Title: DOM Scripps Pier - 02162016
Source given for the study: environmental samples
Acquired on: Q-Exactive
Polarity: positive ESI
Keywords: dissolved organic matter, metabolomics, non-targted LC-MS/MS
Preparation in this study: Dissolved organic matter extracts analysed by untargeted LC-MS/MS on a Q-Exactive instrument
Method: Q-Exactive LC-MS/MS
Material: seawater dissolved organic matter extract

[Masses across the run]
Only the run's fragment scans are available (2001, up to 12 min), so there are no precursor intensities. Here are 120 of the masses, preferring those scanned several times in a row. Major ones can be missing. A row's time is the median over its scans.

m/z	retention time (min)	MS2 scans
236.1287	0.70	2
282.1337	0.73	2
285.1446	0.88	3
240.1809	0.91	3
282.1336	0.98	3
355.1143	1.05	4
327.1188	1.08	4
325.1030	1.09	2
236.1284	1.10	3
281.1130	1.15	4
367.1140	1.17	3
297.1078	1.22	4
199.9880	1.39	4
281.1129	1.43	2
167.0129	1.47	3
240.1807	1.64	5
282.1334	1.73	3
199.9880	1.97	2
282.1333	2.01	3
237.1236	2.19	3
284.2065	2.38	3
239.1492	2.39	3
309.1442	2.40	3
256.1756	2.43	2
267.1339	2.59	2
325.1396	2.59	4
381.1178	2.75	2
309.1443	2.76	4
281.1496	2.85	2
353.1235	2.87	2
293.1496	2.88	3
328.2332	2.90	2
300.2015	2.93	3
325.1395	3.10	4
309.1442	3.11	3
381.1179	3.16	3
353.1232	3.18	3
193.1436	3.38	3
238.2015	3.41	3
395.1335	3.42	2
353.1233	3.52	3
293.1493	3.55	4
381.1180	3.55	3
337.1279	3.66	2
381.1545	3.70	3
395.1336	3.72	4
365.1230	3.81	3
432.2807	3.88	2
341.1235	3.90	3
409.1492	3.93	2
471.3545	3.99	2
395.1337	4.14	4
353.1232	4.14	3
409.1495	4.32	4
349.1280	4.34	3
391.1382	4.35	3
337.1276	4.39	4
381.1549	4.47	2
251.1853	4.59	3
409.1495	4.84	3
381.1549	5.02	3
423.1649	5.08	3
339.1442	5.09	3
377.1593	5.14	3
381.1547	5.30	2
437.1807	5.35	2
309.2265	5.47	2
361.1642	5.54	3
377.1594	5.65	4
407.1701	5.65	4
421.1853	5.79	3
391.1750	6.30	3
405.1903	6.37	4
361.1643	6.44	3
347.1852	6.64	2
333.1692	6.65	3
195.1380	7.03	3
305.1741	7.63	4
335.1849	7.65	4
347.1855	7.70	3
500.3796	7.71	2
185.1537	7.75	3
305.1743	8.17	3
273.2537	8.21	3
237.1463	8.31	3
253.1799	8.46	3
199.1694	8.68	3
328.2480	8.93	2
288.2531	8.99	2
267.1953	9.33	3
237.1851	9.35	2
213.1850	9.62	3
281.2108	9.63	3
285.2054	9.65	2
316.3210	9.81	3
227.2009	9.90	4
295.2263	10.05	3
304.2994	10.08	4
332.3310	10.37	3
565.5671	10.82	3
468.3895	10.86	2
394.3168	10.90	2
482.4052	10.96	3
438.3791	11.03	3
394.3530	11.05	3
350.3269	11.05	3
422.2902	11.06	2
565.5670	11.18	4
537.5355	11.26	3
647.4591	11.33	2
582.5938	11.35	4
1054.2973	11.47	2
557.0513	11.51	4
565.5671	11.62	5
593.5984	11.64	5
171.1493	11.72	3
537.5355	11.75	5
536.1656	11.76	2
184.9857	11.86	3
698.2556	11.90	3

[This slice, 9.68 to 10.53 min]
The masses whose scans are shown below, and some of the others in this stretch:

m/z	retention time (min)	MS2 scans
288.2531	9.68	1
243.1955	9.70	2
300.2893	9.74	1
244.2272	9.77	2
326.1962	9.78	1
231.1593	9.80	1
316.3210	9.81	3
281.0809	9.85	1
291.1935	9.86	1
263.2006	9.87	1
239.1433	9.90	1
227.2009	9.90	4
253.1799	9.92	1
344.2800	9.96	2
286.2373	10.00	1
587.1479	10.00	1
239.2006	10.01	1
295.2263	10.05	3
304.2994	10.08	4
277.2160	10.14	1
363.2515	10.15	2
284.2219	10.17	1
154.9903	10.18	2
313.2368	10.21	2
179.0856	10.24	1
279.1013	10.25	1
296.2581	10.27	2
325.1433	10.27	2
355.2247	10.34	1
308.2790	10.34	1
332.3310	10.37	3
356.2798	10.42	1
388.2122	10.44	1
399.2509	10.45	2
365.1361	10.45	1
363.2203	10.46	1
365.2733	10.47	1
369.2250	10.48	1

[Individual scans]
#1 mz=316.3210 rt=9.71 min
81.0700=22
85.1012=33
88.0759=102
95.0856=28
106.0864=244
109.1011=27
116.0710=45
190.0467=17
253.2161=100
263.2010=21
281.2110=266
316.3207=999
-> Ion formula C19H42NO2+; adduct and structure open.
Peak formulas, by exact mass: 81.0700: C6H9+ | 85.1012: C6H13+ | 95.0856: C7H11+ | 109.1011: C8H13+ | 316.3207: C19H42NO2+ precursor

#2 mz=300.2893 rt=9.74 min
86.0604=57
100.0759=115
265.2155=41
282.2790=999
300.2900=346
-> A weak lead: SPB 18:1;O2, C18H37NO2, [M+H]+.
Peak formulas, by exact mass: 86.0604: C4H8NO+ | 100.0759: C5H10NO+ | 282.2790: C18H36NO+ loss of H2O | 300.2900: C18H38NO2+ precursor

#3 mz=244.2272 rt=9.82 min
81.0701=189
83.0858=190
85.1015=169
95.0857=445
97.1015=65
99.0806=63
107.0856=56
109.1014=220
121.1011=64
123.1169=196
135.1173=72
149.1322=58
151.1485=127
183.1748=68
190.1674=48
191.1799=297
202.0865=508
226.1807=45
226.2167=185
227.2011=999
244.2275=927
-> A weak lead: NAE 12:0, C14H29NO2, [M+H]+.
Peak formulas, by exact mass: 81.0701: C6H9+ | 83.0858: C6H11+ loss of C8H19NO2 | 85.1015: C6H13+ loss of C8H17NO2 | 95.0857: C7H11+ | 97.1015: C7H13+ loss of C7H17NO2 | 99.0806: C6H11O+ loss of C8H19NO | 107.0856: C8H11+ | 109.1014: C8H13+ | 121.1011: C9H13+ | 123.1169: C9H15+ | 149.1322: C11H17+ | 151.1485: C11H19+ | 183.1748: C12H23O+ loss of C2H7NO | 191.1799: C14H23+ loss of 2 H2O + NH3 | 226.2167: C14H28NO+ loss of H2O | 227.2011: C14H27O2+ loss of NH3 | 244.2275: C14H30NO2+ precursor

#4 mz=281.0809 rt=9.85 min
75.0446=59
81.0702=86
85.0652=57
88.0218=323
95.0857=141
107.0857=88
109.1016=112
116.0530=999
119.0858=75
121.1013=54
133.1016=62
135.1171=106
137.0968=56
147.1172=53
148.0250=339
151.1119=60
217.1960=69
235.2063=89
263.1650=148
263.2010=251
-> Ion C10H21N2OS3+, likely [M+H]+ of C10H20N2OS3; structure open. A better scan would help confirm this.
Peak formulas, by exact mass: 81.0702: C6H9+ | 85.0652: C5H9O+ loss of C5H12N2S3 | 88.0218: C3H6NS+ loss of C7H15NOS2 | 95.0857: C7H11+ loss of C3H10N2OS3 | 107.0857: C8H11+ | 109.1016: C8H13+ loss of C2H8N2OS3 | 116.0530: C5H10NS+ loss of C5H11NOS2 | 119.0858: C9H11+ | 121.1013: C9H13+ | 133.1016: C10H13+ | 135.1171: C10H15+ | 137.0968: C9H13O+ | 148.0250: C5H10NS2+ loss of C5H11NOS | 151.1119: C10H15O+
Candidates for C10H20N2OS3 [M+H]+, with the chance of each: 0.22 S-(diethylcarbamothioylsulfanyl) N,N-diethylcarbamothioate, CCN(CC)C(=O)SSC(=S)N(CC)CC | 0.78 not listed

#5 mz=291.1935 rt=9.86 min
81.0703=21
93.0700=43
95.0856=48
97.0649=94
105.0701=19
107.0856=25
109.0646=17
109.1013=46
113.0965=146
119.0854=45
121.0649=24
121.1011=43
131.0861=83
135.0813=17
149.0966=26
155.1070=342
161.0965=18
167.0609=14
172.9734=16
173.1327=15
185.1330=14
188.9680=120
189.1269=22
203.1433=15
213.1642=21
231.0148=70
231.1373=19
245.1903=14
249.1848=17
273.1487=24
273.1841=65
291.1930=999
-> Losses from the precursor: H2O to 273.1841. Fragments with one fitting formula: 155.1070 C9H15O2+, 121.1011 C9H13+, 119.0854 C9H11+, 113.0965 C7H13O+, 109.1013 C8H13+, 107.0856 C8H11+, 97.0649 C6H9O+, 95.0856 C7H11+, 93.0700 C7H9+, 81.0703 C6H9+. Formula: undetermined. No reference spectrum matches.

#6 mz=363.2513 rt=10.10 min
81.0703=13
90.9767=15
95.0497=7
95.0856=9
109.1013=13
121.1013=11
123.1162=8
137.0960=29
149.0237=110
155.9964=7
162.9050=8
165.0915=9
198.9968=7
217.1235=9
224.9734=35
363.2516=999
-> Ion C22H35O4+, likely [M+H]+ of C22H34O4; structure open. A better scan would help confirm this.
Peak formulas, by exact mass: 81.0703: C6H9+ | 95.0497: C6H7O+ | 95.0856: C7H11+ | 109.1013: C8H13+ | 121.1013: C9H13+ | 123.1162: C9H15+ | 137.0960: C9H13O+ | 149.0237: C8H5O3+ | 165.0915: C10H13O2+ loss of C12H22O2 | 217.1235: C14H17O2+ loss of C8H18O2 | 363.2516: C22H35O4+ precursor

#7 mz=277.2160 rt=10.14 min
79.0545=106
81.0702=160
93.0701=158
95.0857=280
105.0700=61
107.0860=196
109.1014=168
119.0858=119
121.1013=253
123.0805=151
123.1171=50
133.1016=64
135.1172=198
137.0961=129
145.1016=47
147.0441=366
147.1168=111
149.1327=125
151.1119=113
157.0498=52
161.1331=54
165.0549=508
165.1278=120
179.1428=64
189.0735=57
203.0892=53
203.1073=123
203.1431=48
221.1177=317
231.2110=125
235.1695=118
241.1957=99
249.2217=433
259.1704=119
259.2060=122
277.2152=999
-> Ion formula C18H29O2+; adduct and structure open.
Peak formulas, by exact mass: 79.0545: C6H7+ loss of C12H22O2 | 81.0702: C6H9+ loss of C12H20O2 | 93.0701: C7H9+ loss of C11H20O2 | 95.0857: C7H11+ loss of C11H18O2 | 105.0700: C8H9+ loss of C10H20O2 | 107.0860: C8H11+ loss of C10H18O2 | 109.1014: C8H13+ loss of C10H16O2 | 119.0858: C9H11+ loss of C9H18O2 | 121.1013: C9H13+ loss of C9H16O2 | 123.0805: C8H11O+ loss of C10H18O | 123.1171: C9H15+ loss of C9H14O2 | 133.1016: C10H13+ loss of C8H16O2 | 135.1172: C10H15+ loss of C8H14O2 | 137.0961: C9H13O+ loss of C9H16O | 145.1016: C11H13+ loss of C7H16O2 | 147.1168: C11H15+ loss of C7H14O2 | 149.1327: C11H17+ loss of C7H12O2 | 151.1119: C10H15O+ loss of C8H14O | 161.1331: C12H17+ loss of C6H12O2 | 165.1278: C11H17O+ loss of C7H12O | 179.1428: C12H19O+ loss of C6H10O | 203.1431: C14H19O+ loss of C4H10O | 231.2110: C17H27+ loss of CH2O2 | 235.1695: C15H23O2+ loss of C3H6 | 241.1957: C18H25+ loss of 2 H2O | 249.2217: C17H29O+ loss of CO | 259.2060: C18H27O+ loss of H2O | 277.2152: C18H29O2+ precursor

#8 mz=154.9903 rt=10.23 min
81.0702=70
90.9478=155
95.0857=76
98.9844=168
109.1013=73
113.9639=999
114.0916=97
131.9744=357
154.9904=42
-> Probably not a sample metabolite as such: iron adduct ion, FeC4H7N2O+.

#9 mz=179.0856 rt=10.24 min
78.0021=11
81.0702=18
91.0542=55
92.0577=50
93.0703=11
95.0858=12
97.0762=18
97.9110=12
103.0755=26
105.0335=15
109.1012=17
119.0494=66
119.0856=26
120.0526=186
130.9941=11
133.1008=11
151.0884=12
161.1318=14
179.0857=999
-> Fragments with one fitting formula: 103.0755 C5H11O2+. Formula: undetermined. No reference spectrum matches.

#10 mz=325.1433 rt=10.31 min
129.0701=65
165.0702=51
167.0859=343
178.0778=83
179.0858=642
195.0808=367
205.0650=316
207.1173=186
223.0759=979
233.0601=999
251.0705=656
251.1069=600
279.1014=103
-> Ion C20H21O4+, likely [M+H]+ of C20H20O4; structure open.
Peak formulas, by exact mass: 129.0701: C10H9+ loss of C10H12O4 | 165.0702: C13H9+ loss of C7H12O4 | 167.0859: C13H11+ loss of C7H10O4 | 179.0858: C14H11+ loss of C6H10O4 | 195.0808: C14H11O+ loss of C6H10O3 | 205.0650: C15H9O+ loss of C5H12O3 | 207.1173: C16H15+ loss of C4H6O4 | 223.0759: C15H11O2+ loss of C5H10O2 | 251.0705: C16H11O3+ loss of C4H10O | 251.1069: C17H15O2+ loss of C3H6O2 | 279.1014: C18H15O3+ loss of C2H6O
Candidates for C20H20O4 [M+H]+, with the chance of each: 0.34 diethyl (E)-2,3-diphenylbut-2-enedioate, CCOC(=O)C(=C(C(=O)OCC)c1ccccc1)c1ccccc1 | 0.66 not listed

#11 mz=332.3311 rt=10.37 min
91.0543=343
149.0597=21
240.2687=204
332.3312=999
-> Tentatively Benzyl-dimethyl-tetradecylammonium, CCCCCCCCCCCCCC[N+](C)(C)Cc1ccccc1 or a related isomer (C23H42N, [M]+).
Peak formulas, by exact mass: 91.0543: C7H7+ | 240.2687: C16H34N+ loss of C7H8 | 332.3312: C23H42N+ precursor
Candidates for C23H42N [M]+, with the chance of each: 0.32 Benzyl-dimethyl-tetradecylammonium, CCCCCCCCCCCCCC[N+](C)(C)Cc1ccccc1 | 0.68 not listed

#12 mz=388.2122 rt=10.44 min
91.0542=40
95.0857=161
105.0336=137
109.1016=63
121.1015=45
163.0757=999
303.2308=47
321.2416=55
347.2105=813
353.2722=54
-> Best ion formula, uncertain: C22H30NO5+.
Peak formulas, by exact mass: 91.0542: C7H7+ | 95.0857: C7H11+ | 105.0336: C7H5O+ | 109.1016: C8H13+ | 121.1015: C9H13+ | 163.0757: C10H11O2+ | 347.2105: C20H29NO4+•

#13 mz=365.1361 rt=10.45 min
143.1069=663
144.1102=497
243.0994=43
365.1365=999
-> Ion C20H22NaO5+, likely [M+Na]+ of C20H22O5; structure open. A better scan would help confirm this.
Peak formulas, by exact mass: 143.1069: C8H15O2+ | 243.0994: C13H16NaO3+ loss of C7H6O2 | 365.1365: C20H22NaO5+ precursor

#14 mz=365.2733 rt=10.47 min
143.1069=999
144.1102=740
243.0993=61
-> Best ion formula, uncertain: C18H38NO6+. The selected precursor is its M+1 isotope peak.

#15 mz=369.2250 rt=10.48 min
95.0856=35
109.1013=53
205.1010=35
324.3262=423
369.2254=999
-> Ion formula C18H34NaO6+; adduct and structure open. Another ion of the same compound would help confirm this.

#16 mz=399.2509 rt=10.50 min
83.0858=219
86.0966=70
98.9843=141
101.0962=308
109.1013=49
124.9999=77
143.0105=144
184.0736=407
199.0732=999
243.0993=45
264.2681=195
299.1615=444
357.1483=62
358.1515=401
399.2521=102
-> Ranked ion formulas (unconfirmed): C18H40O7P+ 0.65. The first would be C18H39O7P as [M+H]+. If C18H40O7P+: assigned ions: 299.1615 C12H28O6P+, 243.0993 C8H20O6P+, 199.0732 C6H16O5P+, 143.0105 C2H8O5P+, 124.9999 C2H6O4P+, 109.1013 C8H13+, 101.0962 C6H13O+, 98.9843 H4O4P+, 83.0858 C6H11+. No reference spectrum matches.

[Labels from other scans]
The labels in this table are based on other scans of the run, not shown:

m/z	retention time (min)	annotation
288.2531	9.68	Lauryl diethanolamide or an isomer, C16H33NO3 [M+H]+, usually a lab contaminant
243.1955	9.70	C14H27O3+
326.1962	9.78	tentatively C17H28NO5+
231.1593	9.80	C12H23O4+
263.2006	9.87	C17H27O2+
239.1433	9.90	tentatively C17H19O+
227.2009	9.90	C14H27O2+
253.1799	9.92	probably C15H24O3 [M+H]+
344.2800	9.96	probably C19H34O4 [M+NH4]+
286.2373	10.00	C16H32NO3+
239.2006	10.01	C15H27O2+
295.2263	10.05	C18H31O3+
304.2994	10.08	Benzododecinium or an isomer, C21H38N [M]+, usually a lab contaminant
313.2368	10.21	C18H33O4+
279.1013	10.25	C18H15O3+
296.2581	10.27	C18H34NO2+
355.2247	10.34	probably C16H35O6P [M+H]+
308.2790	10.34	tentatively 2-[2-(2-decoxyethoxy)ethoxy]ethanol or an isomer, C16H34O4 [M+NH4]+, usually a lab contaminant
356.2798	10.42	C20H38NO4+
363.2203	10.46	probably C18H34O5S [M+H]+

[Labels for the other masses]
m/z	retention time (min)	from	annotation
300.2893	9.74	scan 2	tentatively SPB 18:1;O2, C18H37NO2 [M+H]+
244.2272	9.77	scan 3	tentatively NAE 12:0, C14H29NO2 [M+H]+
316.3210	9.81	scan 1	C19H42NO2+
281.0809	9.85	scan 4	probably C10H20N2OS3 [M+H]+
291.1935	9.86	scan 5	unknown
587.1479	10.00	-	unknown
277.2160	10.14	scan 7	C18H29O2+
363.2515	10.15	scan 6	probably C22H34O4 [M+H]+
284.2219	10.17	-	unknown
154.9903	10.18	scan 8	probably an iron adduct ion
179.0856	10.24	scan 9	unknown
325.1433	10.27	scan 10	probably C20H20O4 [M+H]+
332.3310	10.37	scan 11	tentatively Benzyl-dimethyl-tetradecylammonium or an isomer, C23H42N [M]+, usually a lab contaminant
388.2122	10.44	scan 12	tentatively C22H30NO5+
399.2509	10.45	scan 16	unknown
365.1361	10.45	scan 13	probably C20H22O5 [M+Na]+
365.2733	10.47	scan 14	perhaps an isotope peak of C18H38NO6+
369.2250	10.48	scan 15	probably C18H34NaO6+